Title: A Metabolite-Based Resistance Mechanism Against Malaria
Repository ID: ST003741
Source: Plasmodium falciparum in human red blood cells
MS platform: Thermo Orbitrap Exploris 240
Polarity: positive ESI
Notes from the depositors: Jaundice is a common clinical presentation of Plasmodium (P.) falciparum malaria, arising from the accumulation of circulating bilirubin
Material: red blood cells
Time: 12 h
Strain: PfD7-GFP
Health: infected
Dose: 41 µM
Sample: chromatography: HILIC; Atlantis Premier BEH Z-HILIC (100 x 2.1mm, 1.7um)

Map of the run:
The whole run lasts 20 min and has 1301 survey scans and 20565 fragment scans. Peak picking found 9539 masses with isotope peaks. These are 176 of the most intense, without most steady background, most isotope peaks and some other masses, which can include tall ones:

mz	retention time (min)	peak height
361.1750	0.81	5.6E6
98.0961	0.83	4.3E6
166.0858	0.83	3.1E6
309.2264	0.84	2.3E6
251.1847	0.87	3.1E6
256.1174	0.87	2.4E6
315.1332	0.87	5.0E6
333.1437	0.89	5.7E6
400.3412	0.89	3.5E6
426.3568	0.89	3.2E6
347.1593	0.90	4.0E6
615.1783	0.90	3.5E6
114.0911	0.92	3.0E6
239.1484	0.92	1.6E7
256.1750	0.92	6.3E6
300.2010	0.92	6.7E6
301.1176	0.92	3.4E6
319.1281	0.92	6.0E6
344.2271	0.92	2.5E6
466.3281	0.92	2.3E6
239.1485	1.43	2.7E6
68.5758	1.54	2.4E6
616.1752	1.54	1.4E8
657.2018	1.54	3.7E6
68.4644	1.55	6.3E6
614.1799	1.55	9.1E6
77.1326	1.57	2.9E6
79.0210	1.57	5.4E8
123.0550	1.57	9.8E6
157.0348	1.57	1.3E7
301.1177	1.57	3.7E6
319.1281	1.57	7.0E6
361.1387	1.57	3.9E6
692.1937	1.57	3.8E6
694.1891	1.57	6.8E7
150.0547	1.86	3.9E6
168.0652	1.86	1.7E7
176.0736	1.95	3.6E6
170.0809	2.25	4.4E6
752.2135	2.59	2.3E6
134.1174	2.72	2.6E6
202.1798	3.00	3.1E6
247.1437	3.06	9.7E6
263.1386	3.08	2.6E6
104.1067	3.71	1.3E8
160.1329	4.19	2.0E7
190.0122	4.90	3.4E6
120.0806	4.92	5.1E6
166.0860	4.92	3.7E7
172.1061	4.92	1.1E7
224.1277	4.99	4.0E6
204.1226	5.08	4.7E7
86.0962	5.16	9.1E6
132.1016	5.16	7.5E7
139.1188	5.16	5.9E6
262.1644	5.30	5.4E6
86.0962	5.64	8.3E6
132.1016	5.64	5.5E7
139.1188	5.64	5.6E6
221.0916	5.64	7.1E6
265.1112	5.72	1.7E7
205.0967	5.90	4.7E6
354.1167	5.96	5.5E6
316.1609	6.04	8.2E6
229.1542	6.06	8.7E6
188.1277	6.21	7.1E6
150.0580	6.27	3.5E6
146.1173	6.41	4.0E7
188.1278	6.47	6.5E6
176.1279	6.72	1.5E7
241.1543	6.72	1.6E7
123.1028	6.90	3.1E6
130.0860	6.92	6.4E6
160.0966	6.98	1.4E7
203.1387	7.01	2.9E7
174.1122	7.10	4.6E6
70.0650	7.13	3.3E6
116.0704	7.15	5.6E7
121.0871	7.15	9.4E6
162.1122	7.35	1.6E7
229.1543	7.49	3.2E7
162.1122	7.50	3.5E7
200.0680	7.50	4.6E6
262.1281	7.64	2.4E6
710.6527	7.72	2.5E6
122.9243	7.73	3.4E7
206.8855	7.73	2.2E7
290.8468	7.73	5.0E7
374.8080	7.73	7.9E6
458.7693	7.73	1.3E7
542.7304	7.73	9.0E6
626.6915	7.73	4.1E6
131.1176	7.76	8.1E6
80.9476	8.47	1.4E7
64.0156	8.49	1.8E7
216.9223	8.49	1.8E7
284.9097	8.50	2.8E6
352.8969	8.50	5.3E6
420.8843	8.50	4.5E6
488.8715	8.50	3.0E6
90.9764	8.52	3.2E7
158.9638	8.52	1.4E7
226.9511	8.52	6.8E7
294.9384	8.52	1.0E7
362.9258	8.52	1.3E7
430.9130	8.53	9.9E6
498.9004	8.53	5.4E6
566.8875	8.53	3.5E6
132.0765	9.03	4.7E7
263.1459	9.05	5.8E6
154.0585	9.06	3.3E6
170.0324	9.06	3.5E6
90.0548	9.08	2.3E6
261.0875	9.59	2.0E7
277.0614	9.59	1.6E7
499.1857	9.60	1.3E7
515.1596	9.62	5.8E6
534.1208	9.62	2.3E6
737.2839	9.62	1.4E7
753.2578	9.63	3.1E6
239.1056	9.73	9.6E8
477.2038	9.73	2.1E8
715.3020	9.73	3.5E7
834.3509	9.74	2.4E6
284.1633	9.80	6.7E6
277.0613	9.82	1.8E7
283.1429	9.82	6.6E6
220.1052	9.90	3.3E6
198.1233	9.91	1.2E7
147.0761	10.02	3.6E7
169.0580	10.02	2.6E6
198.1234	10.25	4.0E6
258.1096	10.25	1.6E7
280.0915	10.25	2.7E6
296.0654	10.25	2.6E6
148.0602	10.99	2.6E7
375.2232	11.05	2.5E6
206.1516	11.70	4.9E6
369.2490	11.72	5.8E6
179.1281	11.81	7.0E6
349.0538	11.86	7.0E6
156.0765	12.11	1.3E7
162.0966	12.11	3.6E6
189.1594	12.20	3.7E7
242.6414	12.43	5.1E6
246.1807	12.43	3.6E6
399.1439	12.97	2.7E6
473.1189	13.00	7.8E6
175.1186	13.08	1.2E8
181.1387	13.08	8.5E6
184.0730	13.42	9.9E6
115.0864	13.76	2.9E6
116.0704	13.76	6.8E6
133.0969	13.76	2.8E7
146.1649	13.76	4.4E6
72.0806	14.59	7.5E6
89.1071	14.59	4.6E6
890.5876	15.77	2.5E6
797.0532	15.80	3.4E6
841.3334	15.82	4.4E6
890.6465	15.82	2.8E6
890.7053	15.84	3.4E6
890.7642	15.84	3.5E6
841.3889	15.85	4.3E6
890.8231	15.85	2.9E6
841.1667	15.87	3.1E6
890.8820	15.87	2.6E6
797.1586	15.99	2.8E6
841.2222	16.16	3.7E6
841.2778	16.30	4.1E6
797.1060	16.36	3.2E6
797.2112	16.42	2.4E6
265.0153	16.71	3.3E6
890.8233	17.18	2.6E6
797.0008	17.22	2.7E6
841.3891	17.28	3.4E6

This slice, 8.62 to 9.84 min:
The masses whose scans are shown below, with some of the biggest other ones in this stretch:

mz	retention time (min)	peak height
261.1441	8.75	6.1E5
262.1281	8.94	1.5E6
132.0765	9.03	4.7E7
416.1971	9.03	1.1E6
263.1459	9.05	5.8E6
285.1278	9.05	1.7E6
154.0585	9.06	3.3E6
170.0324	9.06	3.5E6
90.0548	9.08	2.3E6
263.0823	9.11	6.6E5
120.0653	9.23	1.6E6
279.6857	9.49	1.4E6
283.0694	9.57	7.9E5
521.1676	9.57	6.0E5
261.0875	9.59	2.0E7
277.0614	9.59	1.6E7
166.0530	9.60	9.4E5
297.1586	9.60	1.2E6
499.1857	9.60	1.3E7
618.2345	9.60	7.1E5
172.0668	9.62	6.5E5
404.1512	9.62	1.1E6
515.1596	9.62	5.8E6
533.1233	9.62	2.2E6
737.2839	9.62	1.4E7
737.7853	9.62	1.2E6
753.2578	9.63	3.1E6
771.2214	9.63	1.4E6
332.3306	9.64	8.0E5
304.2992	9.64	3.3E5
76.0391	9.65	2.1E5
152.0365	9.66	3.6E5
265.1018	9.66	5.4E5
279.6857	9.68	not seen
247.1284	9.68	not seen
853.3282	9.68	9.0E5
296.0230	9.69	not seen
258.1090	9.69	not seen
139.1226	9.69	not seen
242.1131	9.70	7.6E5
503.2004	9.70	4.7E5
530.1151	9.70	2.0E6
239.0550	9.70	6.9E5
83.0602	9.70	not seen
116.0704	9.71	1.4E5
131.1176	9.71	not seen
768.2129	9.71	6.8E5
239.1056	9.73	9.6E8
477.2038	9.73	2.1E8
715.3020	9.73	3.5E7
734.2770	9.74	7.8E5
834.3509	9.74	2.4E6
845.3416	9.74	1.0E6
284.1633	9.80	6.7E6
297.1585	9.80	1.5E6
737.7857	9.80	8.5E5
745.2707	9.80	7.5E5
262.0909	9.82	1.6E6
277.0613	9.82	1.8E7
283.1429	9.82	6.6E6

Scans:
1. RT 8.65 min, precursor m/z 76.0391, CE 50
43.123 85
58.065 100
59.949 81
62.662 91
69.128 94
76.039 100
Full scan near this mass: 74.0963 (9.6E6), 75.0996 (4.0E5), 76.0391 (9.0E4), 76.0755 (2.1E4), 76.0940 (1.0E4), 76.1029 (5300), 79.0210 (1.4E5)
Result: Tentative composition C2H6NO2+. A better scan would help confirm this. Some main peaks are unassigned, so the spectrum may be mixed.

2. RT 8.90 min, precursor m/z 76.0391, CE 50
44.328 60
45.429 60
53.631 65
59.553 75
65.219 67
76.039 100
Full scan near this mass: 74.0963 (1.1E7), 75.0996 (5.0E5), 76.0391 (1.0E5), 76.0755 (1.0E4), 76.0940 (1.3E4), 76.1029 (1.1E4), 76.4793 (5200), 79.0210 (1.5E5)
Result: Tentative composition C2H6NO2+. A better scan would help confirm this. Some main peaks are unassigned, so the spectrum may be mixed.

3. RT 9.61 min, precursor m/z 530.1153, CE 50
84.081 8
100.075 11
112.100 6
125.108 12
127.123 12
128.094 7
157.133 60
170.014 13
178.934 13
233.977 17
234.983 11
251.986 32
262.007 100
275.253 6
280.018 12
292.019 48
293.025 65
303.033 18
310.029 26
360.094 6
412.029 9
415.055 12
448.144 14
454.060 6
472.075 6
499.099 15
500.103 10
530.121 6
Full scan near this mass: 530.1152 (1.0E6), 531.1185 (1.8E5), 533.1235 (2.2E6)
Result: Small ions: 157.133 C8H17N2O+, 127.123 C7H15N2+, 125.108 C7H13N2+, 84.081 C5H10N+.

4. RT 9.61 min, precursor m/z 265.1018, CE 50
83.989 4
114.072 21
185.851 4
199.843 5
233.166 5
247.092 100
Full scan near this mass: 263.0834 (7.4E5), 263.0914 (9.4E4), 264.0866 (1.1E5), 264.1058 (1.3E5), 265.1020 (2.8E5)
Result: Precursor loses H2O to 247.092. Formula candidates: C11H22O3PS+, score 0.15.

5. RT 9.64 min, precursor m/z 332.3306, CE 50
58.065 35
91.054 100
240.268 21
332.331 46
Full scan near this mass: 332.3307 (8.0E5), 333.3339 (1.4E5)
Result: The ion is C23H42N+. Confidence 1.00.
Fragment ions:
58.065 C3H8N+
91.054 C7H7+
240.268 C16H34N+ (loss of C7H8)
332.331 C23H42N+ precursor

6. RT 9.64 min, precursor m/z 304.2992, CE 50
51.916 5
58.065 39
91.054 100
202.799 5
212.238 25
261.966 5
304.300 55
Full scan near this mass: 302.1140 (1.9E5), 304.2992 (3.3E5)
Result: Benzododecinium, CCCCCCCCCCCC[N+](C)(C)Cc1ccccc1 or a close isomer (C21H38N, [M]+). Confidence 0.97.
Fragment ions:
58.065 C3H8N+
91.054 C7H7+
304.300 C21H38N+ precursor

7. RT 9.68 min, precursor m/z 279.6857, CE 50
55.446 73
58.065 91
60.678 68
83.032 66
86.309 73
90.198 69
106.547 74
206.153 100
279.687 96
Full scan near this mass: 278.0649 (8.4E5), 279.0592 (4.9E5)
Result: Likely multiply charged ion. Another ion of the same compound would help confirm this. Confidence 0.90.

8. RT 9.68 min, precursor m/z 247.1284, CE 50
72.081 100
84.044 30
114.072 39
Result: [M+H]+ of C10H18N2O5; probably Val-Glu, CC(C)C(N)C(=O)NC(CCC(=O)O)C(=O)O or a near isomer. Confidence 0.71. Likely class: Carboxylic acids and derivatives.
Fragment ions:
72.081 C4H10N+
84.044 C4H6NO+
Chance of each structure for C10H18N2O5 [M+H]+:
Val-Glu, CC(C)C(N)C(=O)NC(CCC(=O)O)C(=O)O: 0.42
gamma-glutamylvaline, CC(C)C(NC(=O)CCC(N)C(=O)O)C(=O)O: 0.18
2-amino-5-[[(1S)-1-carboxybutyl]amino]-5-oxopentanoic acid, CCCC(NC(=O)CCC(N)C(=O)O)C(=O)O: 0.08
something else: 0.32

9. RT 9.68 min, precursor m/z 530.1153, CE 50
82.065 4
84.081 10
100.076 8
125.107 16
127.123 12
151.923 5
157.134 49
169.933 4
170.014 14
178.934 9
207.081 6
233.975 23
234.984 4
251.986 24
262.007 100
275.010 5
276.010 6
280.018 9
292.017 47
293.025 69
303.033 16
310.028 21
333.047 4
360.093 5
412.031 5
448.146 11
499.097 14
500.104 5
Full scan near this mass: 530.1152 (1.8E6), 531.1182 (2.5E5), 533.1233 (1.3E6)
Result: Small ions: 157.134 C8H17N2O+, 127.123 C7H15N2+, 125.107 C7H13N2+, 100.076 C5H10NO+, 84.081 C5H10N+.

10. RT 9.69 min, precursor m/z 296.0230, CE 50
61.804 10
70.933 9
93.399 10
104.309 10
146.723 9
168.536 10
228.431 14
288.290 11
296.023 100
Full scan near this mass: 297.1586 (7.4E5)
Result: Tentative composition C18H8ClNNa+. A better scan would help confirm this.

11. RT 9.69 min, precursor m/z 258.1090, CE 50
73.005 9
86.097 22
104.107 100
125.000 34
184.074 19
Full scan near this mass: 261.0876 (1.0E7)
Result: Small ions: 104.107 C5H14NO+, 86.097 C5H12N+. Often a marker: 104.107 (choline); isomers are possible. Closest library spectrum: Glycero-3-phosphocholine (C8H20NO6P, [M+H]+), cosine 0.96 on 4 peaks; too weak to name it.

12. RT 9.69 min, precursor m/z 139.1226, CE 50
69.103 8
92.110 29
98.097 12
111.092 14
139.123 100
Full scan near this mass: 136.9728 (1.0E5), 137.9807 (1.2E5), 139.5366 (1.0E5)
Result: Tentative composition C8H15N2+.

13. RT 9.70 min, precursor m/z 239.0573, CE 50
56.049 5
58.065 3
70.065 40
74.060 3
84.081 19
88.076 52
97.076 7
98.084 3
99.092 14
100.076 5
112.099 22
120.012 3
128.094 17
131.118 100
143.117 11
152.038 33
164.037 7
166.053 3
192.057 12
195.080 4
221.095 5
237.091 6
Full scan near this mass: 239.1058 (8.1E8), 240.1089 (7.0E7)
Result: Small ions: 100.076 C5H10NO+, 97.076 C5H9N2+, 84.081 C5H10N+, 70.065 C4H8N+. Often a marker: 84.081 (lysine or pipecolate immonium), 70.065 (proline immonium); isomers are possible. The spectrum may be mixed.

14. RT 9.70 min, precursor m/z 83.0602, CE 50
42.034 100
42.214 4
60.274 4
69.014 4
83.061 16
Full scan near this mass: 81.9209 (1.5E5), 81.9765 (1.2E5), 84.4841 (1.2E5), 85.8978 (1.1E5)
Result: The ion is C4H7N2+. A better scan would help confirm this. Confidence 0.98.
Fragment ions:
42.034 C2H4N+ (loss of C2H3N)
83.061 C4H7N2+ precursor

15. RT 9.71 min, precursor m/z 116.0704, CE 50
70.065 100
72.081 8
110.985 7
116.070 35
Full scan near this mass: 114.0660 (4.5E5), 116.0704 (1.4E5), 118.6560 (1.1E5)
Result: Likely formula C5H9NO2 ([M+H]+, ion C5H10NO2+). Confidence 0.84.
Fragment ions:
70.065 C4H8N+ (loss of CH2O2)
72.081 C4H10N+ (loss of CO2)
116.070 C5H10NO2+ precursor
Chance of each structure for C5H9NO2 [M+H]+:
Proline, O=C(O)C1CCCN1: 0.37
Allylglycine, C=CCC(N)C(=O)O: 0.04
something else: 0.59

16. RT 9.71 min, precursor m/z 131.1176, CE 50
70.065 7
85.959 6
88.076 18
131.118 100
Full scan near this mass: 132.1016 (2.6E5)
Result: The ion is C6H15N2O+. Possibly formed in the source. Confidence 1.00.
Fragment ions:
70.065 C4H8N+ (loss of C2H7NO)
88.076 C4H10NO+ (loss of C2H5N)
131.118 C6H15N2O+ precursor

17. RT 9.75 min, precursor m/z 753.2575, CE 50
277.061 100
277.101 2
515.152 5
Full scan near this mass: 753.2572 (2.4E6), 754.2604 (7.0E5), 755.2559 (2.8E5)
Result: Formula candidates: C29H46N4O17P+, score 0.14; C34H42N4NaO14+, score 0.12.

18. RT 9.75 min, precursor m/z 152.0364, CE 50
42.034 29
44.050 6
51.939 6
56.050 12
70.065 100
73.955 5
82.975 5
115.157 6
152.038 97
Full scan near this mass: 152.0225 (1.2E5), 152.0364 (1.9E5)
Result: Likely formula C4H9NO3S ([M+H]+, ion C4H10NO3S+). Confidence 0.84.
Fragment ions:
42.034 C2H4N+
44.050 C2H6N+
56.050 C3H6N+ (loss of CH4O3S)
70.065 C4H8N+ (loss of H2O3S)
152.038 C4H10NO3S+ precursor

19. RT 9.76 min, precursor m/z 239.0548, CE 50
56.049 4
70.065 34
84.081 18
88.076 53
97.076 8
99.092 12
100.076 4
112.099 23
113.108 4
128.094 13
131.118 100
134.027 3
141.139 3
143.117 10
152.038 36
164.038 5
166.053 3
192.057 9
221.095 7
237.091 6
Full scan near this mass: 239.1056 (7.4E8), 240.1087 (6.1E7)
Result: Small ions: 88.076 C4H10NO+. The spectrum may be mixed.

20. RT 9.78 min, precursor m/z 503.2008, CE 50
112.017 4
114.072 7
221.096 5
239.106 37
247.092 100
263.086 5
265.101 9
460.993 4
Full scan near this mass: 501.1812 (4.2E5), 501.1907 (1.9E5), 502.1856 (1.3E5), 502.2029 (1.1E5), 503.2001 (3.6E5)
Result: Formula candidates: C25H31N2O9+, score 0.22.

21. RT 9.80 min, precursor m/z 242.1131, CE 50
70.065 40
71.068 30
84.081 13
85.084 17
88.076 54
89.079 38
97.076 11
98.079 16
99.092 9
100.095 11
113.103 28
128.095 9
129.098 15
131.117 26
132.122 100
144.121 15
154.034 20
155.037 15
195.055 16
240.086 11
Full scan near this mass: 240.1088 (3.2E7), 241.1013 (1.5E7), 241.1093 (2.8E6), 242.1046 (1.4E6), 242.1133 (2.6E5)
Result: Small ions: 99.092 C5H11N2+, 97.076 C5H9N2+, 88.076 C4H10NO+, 84.081 C5H10N+, 70.065 C4H8N+. Often a marker: 70.065 (proline immonium); isomers are possible. The spectrum may be mixed.

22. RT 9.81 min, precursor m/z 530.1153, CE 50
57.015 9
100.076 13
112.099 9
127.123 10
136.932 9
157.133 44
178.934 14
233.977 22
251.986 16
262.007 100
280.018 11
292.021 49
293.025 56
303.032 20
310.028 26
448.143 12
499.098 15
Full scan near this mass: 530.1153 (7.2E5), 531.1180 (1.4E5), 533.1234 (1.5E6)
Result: Small ions: 157.133 C8H17N2O+, 127.123 C7H15N2+, 100.076 C5H10NO+.

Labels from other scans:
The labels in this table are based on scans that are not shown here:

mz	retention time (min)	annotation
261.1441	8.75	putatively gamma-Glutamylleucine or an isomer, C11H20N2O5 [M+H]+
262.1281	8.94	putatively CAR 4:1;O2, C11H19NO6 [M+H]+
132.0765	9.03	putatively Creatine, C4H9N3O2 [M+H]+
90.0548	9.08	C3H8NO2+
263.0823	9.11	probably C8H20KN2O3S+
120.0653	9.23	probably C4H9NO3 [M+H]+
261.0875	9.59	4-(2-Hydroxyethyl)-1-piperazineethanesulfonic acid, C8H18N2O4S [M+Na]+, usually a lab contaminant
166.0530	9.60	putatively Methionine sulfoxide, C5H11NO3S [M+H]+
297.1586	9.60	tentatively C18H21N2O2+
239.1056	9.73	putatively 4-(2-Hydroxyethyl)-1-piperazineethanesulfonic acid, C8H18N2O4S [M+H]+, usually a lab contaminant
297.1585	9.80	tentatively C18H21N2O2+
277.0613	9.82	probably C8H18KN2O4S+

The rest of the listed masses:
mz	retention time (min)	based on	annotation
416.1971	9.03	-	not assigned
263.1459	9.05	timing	probably [2M+H]+ of the molecule that gives 132.0765 (putatively Creatine)
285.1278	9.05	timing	probably [2M+Na]+ of the molecule that gives 132.0765 (putatively Creatine)
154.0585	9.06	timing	probably [M+Na]+ of the molecule that gives 132.0765 (putatively Creatine)
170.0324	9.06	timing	probably [M+K]+ of the molecule that gives 132.0765 (putatively Creatine)
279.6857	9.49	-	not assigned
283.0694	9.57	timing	probably [M+2Na-H]+ of the molecule that gives 261.0875 (C8H18N2O4S), usually a lab contaminant
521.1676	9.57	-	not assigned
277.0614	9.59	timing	probably [M+K]+ of the molecule that gives 261.0875 (C8H18N2O4S), usually a lab contaminant
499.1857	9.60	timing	probably [2M+Na]+ of the molecule that gives 261.0875 (C8H18N2O4S), usually a lab contaminant
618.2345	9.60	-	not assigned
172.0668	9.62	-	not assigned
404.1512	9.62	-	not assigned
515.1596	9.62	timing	probably [2M+K]+ of the molecule that gives 261.0875 (C8H18N2O4S), usually a lab contaminant
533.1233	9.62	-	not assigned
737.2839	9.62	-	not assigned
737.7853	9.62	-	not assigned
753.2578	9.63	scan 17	not assigned
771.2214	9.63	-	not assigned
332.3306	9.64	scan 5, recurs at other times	C23H42N+ (perhaps background, or a peak's tail)
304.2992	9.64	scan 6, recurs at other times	Benzododecinium or an isomer, C21H38N [M]+, usually a lab contaminant (perhaps background, or a peak's tail)
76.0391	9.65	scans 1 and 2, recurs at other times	tentatively C2H6NO2+ (the spectrum may be mixed) (perhaps background, or a peak's tail)
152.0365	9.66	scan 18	probably C4H9NO3S [M+H]+
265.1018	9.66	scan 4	not assigned
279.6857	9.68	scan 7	probably a multiply charged ion (not in the survey scan, so doubtful)
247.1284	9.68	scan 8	likely Val-Glu or an isomer, C10H18N2O5 [M+H]+ (not in the survey scan, so doubtful)
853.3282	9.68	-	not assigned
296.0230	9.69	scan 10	tentatively C18H8ClNNa+ (not in the survey scan, so doubtful)
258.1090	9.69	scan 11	not assigned
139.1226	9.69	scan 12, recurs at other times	tentatively C8H15N2+ (not in the survey scan, so doubtful) (perhaps background, or a peak's tail)
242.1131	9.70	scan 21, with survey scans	probably an isotope peak of 239.1056
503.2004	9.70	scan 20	not assigned
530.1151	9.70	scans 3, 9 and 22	not assigned
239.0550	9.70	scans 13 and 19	not assigned
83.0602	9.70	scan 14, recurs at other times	probably C4H7N2+ (not in the survey scan, so doubtful) (perhaps background, or a peak's tail)
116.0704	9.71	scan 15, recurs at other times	probably C5H9NO2 [M+H]+ (perhaps background, or a peak's tail)
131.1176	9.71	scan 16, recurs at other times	C6H15N2O+ (not in the survey scan, so doubtful) (perhaps background, or a peak's tail)
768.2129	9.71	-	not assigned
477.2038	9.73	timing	probably [2M+H]+ of the molecule that gives 239.1056 (C8H18N2O4S), usually a lab contaminant
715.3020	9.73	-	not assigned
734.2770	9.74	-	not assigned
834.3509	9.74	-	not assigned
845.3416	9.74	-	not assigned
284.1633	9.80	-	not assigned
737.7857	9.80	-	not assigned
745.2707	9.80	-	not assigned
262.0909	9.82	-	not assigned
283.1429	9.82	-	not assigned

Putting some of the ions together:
- At 9.03 min, 5 masses probably come from one molecule, putatively Creatine (C4H9N3O2): 132.0765 [M+H]+, 154.0585 [M+Na]+, 170.0324 [M+K]+, 263.1459 [2M+H]+ and 285.1278 [2M+Na]+.
- At 9.59 min, 5 masses probably come from one molecule, 4-(2-Hydroxyethyl)-1-piperazineethanesulfonic acid (C8H18N2O4S), usually a lab contaminant: 261.0875 [M+Na]+, 277.0614 [M+K]+, 283.0694 [M+2Na-H]+, 499.1857 [2M+Na]+ and 515.1596 [2M+K]+.
- At 9.73 min, 2 masses probably come from one molecule, putatively 4-(2-Hydroxyethyl)-1-piperazineethanesulfonic acid (C8H18N2O4S), usually a lab contaminant: 239.1056 [M+H]+ and 477.2038 [2M+H]+.